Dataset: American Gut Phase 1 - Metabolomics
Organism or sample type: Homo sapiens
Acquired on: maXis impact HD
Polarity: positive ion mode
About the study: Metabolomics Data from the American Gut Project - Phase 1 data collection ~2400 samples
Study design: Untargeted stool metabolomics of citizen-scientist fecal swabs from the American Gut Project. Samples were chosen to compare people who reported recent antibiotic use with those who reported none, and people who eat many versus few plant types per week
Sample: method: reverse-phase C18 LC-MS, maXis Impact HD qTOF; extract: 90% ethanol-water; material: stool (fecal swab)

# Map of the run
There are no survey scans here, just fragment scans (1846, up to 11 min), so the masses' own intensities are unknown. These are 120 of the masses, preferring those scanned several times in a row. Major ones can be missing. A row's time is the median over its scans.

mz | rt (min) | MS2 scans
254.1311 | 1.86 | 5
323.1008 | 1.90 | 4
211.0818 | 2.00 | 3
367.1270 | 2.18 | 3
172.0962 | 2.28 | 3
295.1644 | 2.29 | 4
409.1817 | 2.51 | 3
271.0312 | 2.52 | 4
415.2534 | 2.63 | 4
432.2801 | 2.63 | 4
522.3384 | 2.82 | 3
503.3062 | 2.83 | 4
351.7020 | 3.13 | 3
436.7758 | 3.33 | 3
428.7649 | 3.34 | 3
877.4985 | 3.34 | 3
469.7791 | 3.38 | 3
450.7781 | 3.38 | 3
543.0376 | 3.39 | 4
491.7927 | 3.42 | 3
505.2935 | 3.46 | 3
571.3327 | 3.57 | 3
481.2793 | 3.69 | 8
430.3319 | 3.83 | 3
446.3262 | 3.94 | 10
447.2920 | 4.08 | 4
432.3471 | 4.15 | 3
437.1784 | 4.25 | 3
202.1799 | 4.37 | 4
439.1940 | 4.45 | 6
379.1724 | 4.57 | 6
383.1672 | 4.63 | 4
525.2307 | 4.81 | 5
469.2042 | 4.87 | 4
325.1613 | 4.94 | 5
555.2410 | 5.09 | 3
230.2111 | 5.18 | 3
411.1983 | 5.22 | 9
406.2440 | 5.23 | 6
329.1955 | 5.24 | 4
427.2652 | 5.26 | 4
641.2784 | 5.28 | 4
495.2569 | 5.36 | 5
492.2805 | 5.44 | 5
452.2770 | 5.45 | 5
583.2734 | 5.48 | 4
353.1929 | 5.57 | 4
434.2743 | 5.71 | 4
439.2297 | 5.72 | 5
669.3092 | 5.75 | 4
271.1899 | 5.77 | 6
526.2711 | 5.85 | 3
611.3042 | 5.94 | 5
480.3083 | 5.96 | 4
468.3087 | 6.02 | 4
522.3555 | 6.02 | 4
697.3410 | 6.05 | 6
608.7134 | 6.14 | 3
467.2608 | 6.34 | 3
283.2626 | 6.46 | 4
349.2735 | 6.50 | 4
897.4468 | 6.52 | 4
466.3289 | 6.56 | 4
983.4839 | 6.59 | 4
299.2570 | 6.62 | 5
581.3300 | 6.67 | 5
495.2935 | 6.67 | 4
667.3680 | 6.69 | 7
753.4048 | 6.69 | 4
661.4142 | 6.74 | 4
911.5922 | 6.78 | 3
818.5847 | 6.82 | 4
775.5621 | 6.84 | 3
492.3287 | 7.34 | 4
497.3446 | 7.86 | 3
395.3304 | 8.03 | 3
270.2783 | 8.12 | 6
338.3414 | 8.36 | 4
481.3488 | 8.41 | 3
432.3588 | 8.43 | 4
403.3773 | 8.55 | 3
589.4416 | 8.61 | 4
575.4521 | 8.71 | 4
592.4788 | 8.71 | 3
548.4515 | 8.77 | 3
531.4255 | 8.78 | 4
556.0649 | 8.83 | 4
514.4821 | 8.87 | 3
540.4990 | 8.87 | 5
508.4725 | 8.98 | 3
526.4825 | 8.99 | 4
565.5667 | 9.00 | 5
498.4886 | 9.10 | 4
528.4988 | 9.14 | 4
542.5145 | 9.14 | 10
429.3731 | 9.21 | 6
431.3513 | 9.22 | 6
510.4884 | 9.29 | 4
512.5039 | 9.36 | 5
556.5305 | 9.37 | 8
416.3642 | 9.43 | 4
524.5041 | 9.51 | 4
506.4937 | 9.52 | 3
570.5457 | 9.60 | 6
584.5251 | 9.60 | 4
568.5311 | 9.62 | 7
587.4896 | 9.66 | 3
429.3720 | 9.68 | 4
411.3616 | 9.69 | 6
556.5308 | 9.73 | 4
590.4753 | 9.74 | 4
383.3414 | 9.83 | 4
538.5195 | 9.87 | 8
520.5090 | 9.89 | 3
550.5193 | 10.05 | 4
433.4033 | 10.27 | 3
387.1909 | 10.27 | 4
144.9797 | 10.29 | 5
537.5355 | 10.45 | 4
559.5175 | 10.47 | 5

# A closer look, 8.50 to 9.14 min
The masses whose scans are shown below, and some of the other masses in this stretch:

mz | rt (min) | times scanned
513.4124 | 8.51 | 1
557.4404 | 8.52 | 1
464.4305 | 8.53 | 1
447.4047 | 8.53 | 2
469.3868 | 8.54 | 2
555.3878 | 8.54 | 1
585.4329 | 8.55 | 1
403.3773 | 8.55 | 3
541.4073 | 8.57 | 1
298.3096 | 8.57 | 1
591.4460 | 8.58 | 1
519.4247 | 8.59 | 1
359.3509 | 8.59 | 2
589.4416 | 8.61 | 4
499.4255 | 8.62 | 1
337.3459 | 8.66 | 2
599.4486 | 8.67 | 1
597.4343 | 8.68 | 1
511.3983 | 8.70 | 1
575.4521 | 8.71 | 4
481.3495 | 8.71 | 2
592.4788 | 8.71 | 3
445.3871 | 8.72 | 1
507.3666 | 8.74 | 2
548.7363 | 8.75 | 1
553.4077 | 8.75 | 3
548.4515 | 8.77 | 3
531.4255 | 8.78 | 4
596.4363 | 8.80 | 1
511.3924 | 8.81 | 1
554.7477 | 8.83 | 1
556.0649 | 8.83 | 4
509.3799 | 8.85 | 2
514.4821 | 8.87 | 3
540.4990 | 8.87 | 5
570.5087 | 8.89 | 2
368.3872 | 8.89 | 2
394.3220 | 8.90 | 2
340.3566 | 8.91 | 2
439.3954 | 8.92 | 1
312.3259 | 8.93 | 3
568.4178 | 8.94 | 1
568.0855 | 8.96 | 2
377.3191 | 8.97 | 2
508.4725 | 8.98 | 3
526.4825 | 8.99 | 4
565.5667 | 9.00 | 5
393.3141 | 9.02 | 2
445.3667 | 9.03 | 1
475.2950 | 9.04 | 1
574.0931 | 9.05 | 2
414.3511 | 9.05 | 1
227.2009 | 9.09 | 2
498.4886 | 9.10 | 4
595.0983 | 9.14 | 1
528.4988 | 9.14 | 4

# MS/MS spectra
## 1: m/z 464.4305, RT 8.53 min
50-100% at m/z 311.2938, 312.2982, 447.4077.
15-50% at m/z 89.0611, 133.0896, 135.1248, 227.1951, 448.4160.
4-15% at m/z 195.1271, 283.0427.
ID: Best ion formula, uncertain: C26H58NO5+.

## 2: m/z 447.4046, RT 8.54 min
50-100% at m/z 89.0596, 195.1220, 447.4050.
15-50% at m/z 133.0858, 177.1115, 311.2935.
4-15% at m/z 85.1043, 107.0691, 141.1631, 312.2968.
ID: [M+H]+ of C26H54O5; a weak lead is 2-[2-[2-(2-octadecoxyethoxy)ethoxy]ethoxy]ethanol, CCCCCCCCCCCCCCCCCCOCCOCCOCCOCCO or something close to it.
Annotated peaks: 107.0691 C4H11O3+; 141.1631 C10H21+; 195.1220 C8H19O5+; 447.4050 C26H55O5+ precursor

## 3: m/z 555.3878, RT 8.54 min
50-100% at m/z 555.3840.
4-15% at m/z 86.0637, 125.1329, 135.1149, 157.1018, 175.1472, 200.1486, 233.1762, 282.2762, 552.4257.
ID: By mass alone: 157.1018 C12H13+, 125.1329 C9H17+.

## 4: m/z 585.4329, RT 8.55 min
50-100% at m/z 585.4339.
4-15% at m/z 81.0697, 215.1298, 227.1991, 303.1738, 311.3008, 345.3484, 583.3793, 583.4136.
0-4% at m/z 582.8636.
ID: Best ion formula, uncertain: C31H62NaO8+. This scan alone may not settle the call.

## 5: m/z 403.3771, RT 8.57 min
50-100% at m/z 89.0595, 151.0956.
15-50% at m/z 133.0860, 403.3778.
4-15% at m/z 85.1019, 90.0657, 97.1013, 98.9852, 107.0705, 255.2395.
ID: [M+H]+ of C24H50O4; a weak lead is 2-[2-(2-octadecoxyethoxy)ethoxy]ethanol, CCCCCCCCCCCCCCCCCCOCCOCCOCCO or something close to it. Likely class: Organooxygen compounds.
Annotated peaks: 85.1019 C6H13+; 97.1013 C7H13+; 107.0705 C4H11O3+; 151.0956 C6H15O4+

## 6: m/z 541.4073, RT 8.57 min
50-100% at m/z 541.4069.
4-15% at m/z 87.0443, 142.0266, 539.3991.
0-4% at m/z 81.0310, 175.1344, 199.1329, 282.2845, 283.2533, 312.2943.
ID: Best ion formula, uncertain: C29H58NaO7+. This ion alone may not settle the call.

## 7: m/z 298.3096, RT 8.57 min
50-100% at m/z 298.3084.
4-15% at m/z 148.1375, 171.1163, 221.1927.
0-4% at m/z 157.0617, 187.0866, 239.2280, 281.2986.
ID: Best ion formula, uncertain: C19H40NO+.

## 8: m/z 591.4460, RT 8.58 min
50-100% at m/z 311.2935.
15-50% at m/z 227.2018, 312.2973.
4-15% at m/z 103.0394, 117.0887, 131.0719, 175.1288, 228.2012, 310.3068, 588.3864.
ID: C32H63O9+; most likely C32H62O9 as [M+H]+. No structure assigned. This scan alone may not settle the call.
Ranked candidates for C32H62O9 [M+H]+: 0.31 CCCCCCCCCCCCCCCCCC(=O)OCCOCCOCCOCCOCCOCCC(=O)OC; 0.05 CCCCCCCCCCCCCCCCCC(=O)OCCOCCOCCOCCOCCOCCOC(C)=O; 0.04 CCCCCCCCCCCCCCCCCC(=O)OCCOCCOCCOCCOCCOCC(=O)OCC (in silico); 0.60 something else
Annotated peaks: 103.0394 C4H7O3+; 311.2935 C20H39O2+

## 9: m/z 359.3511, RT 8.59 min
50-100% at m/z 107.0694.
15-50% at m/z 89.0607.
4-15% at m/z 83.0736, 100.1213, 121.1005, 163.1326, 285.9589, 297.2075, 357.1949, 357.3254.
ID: C22H47O3+; most likely C22H46O3 as [M+H]+. No structure assigned. This scan alone may not settle the call.
Ranked candidates for C22H46O3 [M+H]+: 0.46 2-(2-octadecoxyethoxy)ethanol, CCCCCCCCCCCCCCCCCCOCCOCCO; 0.03 2-[2-(16-methylheptadecoxy)ethoxy]ethanol, CC(C)CCCCCCCCCCCCCCCOCCOCCO; 0.03 2-methoxy-3-octadecoxypropan-1-ol, CCCCCCCCCCCCCCCCCCOCC(CO)OC; 0.48 something else
Annotated peaks: 107.0694 C4H11O3+; 121.1005 C9H13+; 163.1326 C8H19O3+

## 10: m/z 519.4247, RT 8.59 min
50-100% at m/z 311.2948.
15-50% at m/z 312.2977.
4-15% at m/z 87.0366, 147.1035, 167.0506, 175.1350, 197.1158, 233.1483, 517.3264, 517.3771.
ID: Best ion formula, uncertain: C29H59O7+.
Ranked candidates for C29H58O7 [M+H]+: 0.21 CCCCCCCCCCCCCCCCCC(=O)OCCOCCOCCOCCOCCOC; 0.79 something else
Annotated peaks: 197.1158 C11H17O3+; 311.2948 C20H39O2+

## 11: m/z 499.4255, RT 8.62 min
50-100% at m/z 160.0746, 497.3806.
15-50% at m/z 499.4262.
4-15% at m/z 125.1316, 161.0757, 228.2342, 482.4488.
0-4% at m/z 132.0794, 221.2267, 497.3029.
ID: Ion formula C32H55N2O2+; adduct and structure open.

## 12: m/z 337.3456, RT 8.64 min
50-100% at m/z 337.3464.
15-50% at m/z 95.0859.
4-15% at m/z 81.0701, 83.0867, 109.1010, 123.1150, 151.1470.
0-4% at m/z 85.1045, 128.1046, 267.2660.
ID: Best ion formula, uncertain: C23H45O+. This scan alone may not settle the call.
Ranked candidates for C23H44O [M+H]+: 0.10 tricos-14-en-6-one, CCCCCCCCC=CCCCCCCCC(=O)CCCCC; 0.05 tricos-16-en-2-one, CCCCCCC=CCCCCCCCCCCCCCC(C)=O; 0.05 tricos-14-en-2-one, CCCCCCCCC=CCCCCCCCCCCCC(C)=O; 0.80 something else
Annotated peaks: 81.0701 C6H9+; 95.0859 C7H11+; 109.1010 C8H13+; 151.1470 C11H19+; 337.3464 C23H45O+ precursor

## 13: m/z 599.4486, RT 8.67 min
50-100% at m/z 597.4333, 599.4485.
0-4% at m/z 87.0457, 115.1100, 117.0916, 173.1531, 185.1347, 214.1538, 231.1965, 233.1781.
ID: Best ion formula, uncertain: C32H64NaO8+. This ion alone may not settle the call.

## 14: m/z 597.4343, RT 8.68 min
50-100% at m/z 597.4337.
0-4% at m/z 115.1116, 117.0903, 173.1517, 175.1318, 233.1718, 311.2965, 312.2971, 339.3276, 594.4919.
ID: Best ion formula, uncertain: C32H62NaO8+. This ion alone may not settle the call.

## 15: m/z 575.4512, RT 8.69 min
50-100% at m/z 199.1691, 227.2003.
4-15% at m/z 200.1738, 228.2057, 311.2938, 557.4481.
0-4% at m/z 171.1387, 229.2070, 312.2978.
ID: Likely CCCCCCCCCCCC(=O)OCCOCCOCCOCCOCCOC(=O)CCCCCCCCC or a close isomer (C32H62O8, [M+H]+). Likely class: Glycerolipids.
Annotated peaks: 199.1691 C12H23O2+; 227.2003 C14H27O2+; 311.2938 C20H39O2+

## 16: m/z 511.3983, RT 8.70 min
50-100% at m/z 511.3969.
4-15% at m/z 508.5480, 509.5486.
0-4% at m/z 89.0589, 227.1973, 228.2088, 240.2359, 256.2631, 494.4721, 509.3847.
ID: Best ion formula, uncertain: C28H56NaO6+. This scan alone may not settle the call.

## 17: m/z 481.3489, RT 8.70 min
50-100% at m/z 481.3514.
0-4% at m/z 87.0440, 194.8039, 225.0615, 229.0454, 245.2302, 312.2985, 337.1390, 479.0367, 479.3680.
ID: Ion formula C26H50NaO6+; adduct and structure open. This ion alone may not settle the call.

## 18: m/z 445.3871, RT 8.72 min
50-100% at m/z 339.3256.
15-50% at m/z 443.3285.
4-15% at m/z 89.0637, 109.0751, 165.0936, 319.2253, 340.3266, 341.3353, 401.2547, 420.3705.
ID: Best ion formula, uncertain: C26H53O5+. This scan alone may not settle the call.
Ranked candidates for C26H52O5 [M+H]+: 0.08 2-[2-(2-hydroxyethoxy)ethoxy]ethyl icosanoate, CCCCCCCCCCCCCCCCCCCC(=O)OCCOCCOCCO; 0.03 CCCCC(CC)CC(CC)(CC(CC)CCCC)C(=O)OCCOCCOCCO; 0.89 something else
Annotated peaks: 339.3256 C22H43O2+

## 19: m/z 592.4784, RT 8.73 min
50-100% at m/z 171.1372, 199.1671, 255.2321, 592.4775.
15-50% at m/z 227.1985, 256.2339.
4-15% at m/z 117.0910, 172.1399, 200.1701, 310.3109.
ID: Comes out with scan 15, and together they fit one molecule, C32H62O8, as [M+H]+ there and [M+NH4]+ here. The ion is then C32H66NO8+.
Annotated peaks: 117.0910 C6H13O2+; 171.1372 C10H19O2+; 255.2321 C16H31O2+; 310.3109 C20H40NO+

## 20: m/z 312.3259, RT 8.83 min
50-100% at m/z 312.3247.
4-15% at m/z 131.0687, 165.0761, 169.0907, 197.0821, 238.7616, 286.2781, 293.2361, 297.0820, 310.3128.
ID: Best ion formula, uncertain: C20H42NO+. This scan alone may not settle the call.

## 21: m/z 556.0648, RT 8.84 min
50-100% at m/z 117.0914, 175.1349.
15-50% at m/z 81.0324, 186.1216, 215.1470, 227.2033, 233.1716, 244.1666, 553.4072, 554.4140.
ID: By mass alone: 117.0914 C6H13O2+.

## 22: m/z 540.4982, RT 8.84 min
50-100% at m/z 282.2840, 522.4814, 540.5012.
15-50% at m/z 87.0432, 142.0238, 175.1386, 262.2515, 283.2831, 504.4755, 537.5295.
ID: Ion formula C33H66NO4+; adduct and structure open.

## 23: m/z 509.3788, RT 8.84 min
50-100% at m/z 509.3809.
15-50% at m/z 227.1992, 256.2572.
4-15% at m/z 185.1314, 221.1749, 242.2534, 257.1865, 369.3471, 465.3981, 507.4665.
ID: Best ion formula, uncertain: C28H54NaO6+. This ion alone may not settle the call.

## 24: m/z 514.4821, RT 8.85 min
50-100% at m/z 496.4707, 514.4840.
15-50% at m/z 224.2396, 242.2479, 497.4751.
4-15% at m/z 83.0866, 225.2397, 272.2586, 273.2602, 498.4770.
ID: C31H64NO4+; most likely C31H63NO4 as [M+H]+. No structure assigned. This scan alone may not settle the call.
Annotated peaks: 242.2479 C15H32NO+; 272.2586 C16H34NO2+; 496.4707 C31H62NO3+ (loss of H2O); 514.4840 C31H64NO4+ precursor

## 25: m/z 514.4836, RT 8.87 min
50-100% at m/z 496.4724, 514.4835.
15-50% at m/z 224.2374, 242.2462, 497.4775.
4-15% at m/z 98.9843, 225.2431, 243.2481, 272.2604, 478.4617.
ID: Tentatively the lipid Cer 31:0;O3 (C31H63NO4, [M+H]+).
Annotated peaks: 224.2374 C15H30N+; 242.2462 C15H32NO+; 478.4617 C31H60NO2+ (loss of 2 H2O); 496.4724 C31H62NO3+ (loss of H2O); 514.4835 C31H64NO4+ precursor

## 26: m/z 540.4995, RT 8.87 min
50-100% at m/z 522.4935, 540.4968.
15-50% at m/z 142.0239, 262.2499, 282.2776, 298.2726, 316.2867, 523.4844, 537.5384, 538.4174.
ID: Ion formula C33H66NO4+; adduct and structure open.

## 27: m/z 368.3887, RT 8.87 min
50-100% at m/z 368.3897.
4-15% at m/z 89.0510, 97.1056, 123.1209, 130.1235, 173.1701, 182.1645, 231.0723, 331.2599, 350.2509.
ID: Ion formula C24H50NO+; adduct and structure open. This scan alone may not settle the call.

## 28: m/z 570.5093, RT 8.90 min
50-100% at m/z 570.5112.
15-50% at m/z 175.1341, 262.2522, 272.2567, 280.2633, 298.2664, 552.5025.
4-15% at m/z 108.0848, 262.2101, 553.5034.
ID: Ion formula C34H68NO5+; adduct and structure open.

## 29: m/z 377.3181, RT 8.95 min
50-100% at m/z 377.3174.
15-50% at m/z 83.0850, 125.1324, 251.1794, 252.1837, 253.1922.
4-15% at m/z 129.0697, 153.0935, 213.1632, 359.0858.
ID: Ion formula C28H41+; adduct and structure open. This scan alone may not settle the call.

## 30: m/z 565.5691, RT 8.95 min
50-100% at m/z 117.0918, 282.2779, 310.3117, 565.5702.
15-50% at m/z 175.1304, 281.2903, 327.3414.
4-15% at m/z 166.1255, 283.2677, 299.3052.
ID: By mass alone: 117.0918 C6H13O2+. Candidate ion formulas, none certain: C36H73N2O2+, score 0.16.

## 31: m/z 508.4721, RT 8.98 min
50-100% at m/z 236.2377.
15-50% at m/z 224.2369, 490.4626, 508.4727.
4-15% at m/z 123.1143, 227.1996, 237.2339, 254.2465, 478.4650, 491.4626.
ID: Tentatively the lipid Cer 32:2;O2 (C32H61NO3, [M+H]+). This scan alone may not settle the call.
Annotated peaks: 224.2369 C15H30N+; 227.1996 C14H27O2+; 236.2377 C16H30N+; 254.2465 C16H32NO+; 490.4626 C32H60NO2+ (loss of H2O); 508.4727 C32H62NO3+ precursor

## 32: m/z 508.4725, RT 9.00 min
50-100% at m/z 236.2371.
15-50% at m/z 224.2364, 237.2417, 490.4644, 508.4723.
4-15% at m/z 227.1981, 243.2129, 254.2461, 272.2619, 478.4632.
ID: Tentatively the lipid Cer 32:2;O2 (C32H61NO3, [M+H]+).
Annotated peaks: 224.2364 C15H30N+; 236.2371 C16H30N+; 254.2461 C16H32NO+; 478.4632 C31H60NO2+ (loss of CH2O); 508.4723 C32H62NO3+ precursor

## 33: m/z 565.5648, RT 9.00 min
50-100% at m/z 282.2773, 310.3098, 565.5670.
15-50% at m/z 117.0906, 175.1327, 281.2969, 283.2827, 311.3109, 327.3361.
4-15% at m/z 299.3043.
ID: Likely N-[2-(hexadecanoylamino)ethyl]octadecanamide, CCCCCCCCCCCCCCCCCC(=O)NCCNC(=O)CCCCCCCCCCCCCCC or a close isomer (C36H72N2O2, [M+H]+).
Annotated peaks: 117.0906 C6H13O2+; 282.2773 C18H36NO+; 299.3043 C18H39N2O+; 310.3098 C20H40NO+; 327.3361 C20H43N2O+; 565.5670 C36H73N2O2+ precursor

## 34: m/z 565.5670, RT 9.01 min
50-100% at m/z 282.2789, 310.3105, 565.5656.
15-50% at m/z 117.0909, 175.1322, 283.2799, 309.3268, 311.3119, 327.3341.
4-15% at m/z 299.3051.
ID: Likely N-[2-(hexadecanoylamino)ethyl]octadecanamide, CCCCCCCCCCCCCCCCCC(=O)NCCNC(=O)CCCCCCCCCCCCCCC or a close isomer (C36H72N2O2, [M+H]+).
Annotated peaks: 117.0909 C6H13O2+; 282.2789 C18H36NO+; 299.3051 C18H39N2O+; 309.3268 C20H41N2+; 310.3105 C20H40NO+; 565.5656 C36H73N2O2+ precursor

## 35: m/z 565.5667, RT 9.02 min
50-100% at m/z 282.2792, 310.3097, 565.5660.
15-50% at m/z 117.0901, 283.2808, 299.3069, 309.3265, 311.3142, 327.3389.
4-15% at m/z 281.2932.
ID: Likely N-[2-(hexadecanoylamino)ethyl]octadecanamide, CCCCCCCCCCCCCCCCCC(=O)NCCNC(=O)CCCCCCCCCCCCCCC or a close isomer (C36H72N2O2, [M+H]+). Likely class: Fatty Acyls.
Annotated peaks: 117.0901 C6H13O2+; 281.2932 C18H37N2+; 282.2792 C18H36NO+; 299.3069 C18H39N2O+; 309.3265 C20H41N2+; 310.3097 C20H40NO+; 565.5660 C36H73N2O2+ precursor

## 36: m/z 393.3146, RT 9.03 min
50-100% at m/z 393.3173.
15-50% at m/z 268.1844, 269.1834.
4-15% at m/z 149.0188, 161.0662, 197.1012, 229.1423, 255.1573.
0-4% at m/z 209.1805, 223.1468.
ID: No confident match or formula.

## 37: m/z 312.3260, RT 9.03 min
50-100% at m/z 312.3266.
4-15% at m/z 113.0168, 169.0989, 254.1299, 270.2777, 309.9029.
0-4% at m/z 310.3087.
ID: Best ion formula, uncertain: C20H42NO+.

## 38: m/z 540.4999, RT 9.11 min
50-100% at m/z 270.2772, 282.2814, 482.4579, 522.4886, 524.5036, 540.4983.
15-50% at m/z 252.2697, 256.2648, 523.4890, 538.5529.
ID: Ion formula C33H66NO4+; adduct and structure open.

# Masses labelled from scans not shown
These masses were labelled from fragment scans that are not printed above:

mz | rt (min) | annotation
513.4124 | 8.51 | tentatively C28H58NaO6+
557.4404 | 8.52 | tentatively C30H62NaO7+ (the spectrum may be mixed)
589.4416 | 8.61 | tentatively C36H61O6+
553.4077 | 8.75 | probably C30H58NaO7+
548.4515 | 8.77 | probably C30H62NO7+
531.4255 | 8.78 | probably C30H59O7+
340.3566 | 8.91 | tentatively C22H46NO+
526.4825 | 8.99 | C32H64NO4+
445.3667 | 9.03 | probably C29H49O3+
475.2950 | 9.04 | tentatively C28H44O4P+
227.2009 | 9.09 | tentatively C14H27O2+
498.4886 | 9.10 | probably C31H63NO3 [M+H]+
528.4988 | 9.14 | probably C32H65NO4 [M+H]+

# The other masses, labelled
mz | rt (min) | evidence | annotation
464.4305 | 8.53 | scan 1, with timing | probably [M+NH4]+ of the molecule that gives 447.4047 (C26H54O5), usually a lab contaminant
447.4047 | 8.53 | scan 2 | tentatively 2-[2-[2-(2-octadecoxyethoxy)ethoxy]ethoxy]ethanol or an isomer, C26H54O5 [M+H]+, usually a lab contaminant
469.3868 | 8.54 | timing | probably [M+Na]+ of the molecule that gives 447.4047 (C26H54O5), usually a lab contaminant
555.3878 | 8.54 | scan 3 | unassigned
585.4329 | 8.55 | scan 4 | tentatively C31H62NaO8+
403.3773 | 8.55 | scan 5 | tentatively 2-[2-(2-octadecoxyethoxy)ethoxy]ethanol or an isomer, C24H50O4 [M+H]+, usually a lab contaminant
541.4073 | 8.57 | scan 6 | tentatively C29H58NaO7+
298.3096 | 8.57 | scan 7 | tentatively C19H40NO+
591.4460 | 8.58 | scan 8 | probably C32H62O9 [M+H]+
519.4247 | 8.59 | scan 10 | tentatively C29H59O7+
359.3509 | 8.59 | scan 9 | probably C22H46O3 [M+H]+
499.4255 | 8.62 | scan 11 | probably C32H55N2O2+
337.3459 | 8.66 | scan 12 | tentatively C23H45O+
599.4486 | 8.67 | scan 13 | tentatively C32H64NaO8+
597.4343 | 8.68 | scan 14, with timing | probably [M+Na]+ of the molecule that gives 575.4521 (C32H62O8), usually a lab contaminant
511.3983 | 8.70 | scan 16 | tentatively C28H56NaO6+
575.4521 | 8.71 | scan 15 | likely CCCCCCCCCCCC(=O)OCCOCCOCCOCCOCCOC(=O)CCCCCCCCC or an isomer, C32H62O8 [M+H]+, usually a lab contaminant
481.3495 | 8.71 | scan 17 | probably C26H50NaO6+
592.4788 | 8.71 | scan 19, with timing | probably [M+NH4]+ of the molecule that gives 575.4521 (C32H62O8), usually a lab contaminant
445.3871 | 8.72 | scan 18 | tentatively C26H53O5+
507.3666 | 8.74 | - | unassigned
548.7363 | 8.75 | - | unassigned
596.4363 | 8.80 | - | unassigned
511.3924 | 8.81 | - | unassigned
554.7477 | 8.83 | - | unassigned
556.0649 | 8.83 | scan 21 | unassigned
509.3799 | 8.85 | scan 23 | tentatively C28H54NaO6+
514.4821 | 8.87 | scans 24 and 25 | tentatively Cer 31:0;O3, C31H63NO4 [M+H]+
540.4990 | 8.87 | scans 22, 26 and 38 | probably C33H66NO4+
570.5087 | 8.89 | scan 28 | probably C34H68NO5+
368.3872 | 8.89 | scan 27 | probably C24H50NO+
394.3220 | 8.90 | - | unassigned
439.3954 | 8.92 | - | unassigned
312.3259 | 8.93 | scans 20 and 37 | tentatively C20H42NO+
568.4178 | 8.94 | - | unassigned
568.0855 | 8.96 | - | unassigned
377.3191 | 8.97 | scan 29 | probably C28H41+
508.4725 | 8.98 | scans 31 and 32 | tentatively Cer 32:2;O2, C32H61NO3 [M+H]+
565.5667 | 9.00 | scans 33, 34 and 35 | likely N-[2-(hexadecanoylamino)ethyl]octadecanamide or an isomer, C36H72N2O2 [M+H]+, usually a lab contaminant
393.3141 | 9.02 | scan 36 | unassigned
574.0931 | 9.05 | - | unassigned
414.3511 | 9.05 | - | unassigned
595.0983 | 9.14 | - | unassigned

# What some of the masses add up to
- At 8.53 min, 3 masses probably come from one molecule, tentatively 2-[2-[2-(2-octadecoxyethoxy)ethoxy]ethoxy]ethanol or an isomer (C26H54O5), usually a lab contaminant: 447.4047 [M+H]+, 469.3868 [M+Na]+ and 464.4305 [M+NH4]+.
- At 8.71 min, 3 masses probably come from one molecule, likely CCCCCCCCCCCC(=O)OCCOCCOCCOCCOCCOC(=O)CCCCCCCCC or an isomer (C32H62O8), usually a lab contaminant: 575.4521 [M+H]+, 597.4343 [M+Na]+ and 592.4788 [M+NH4]+.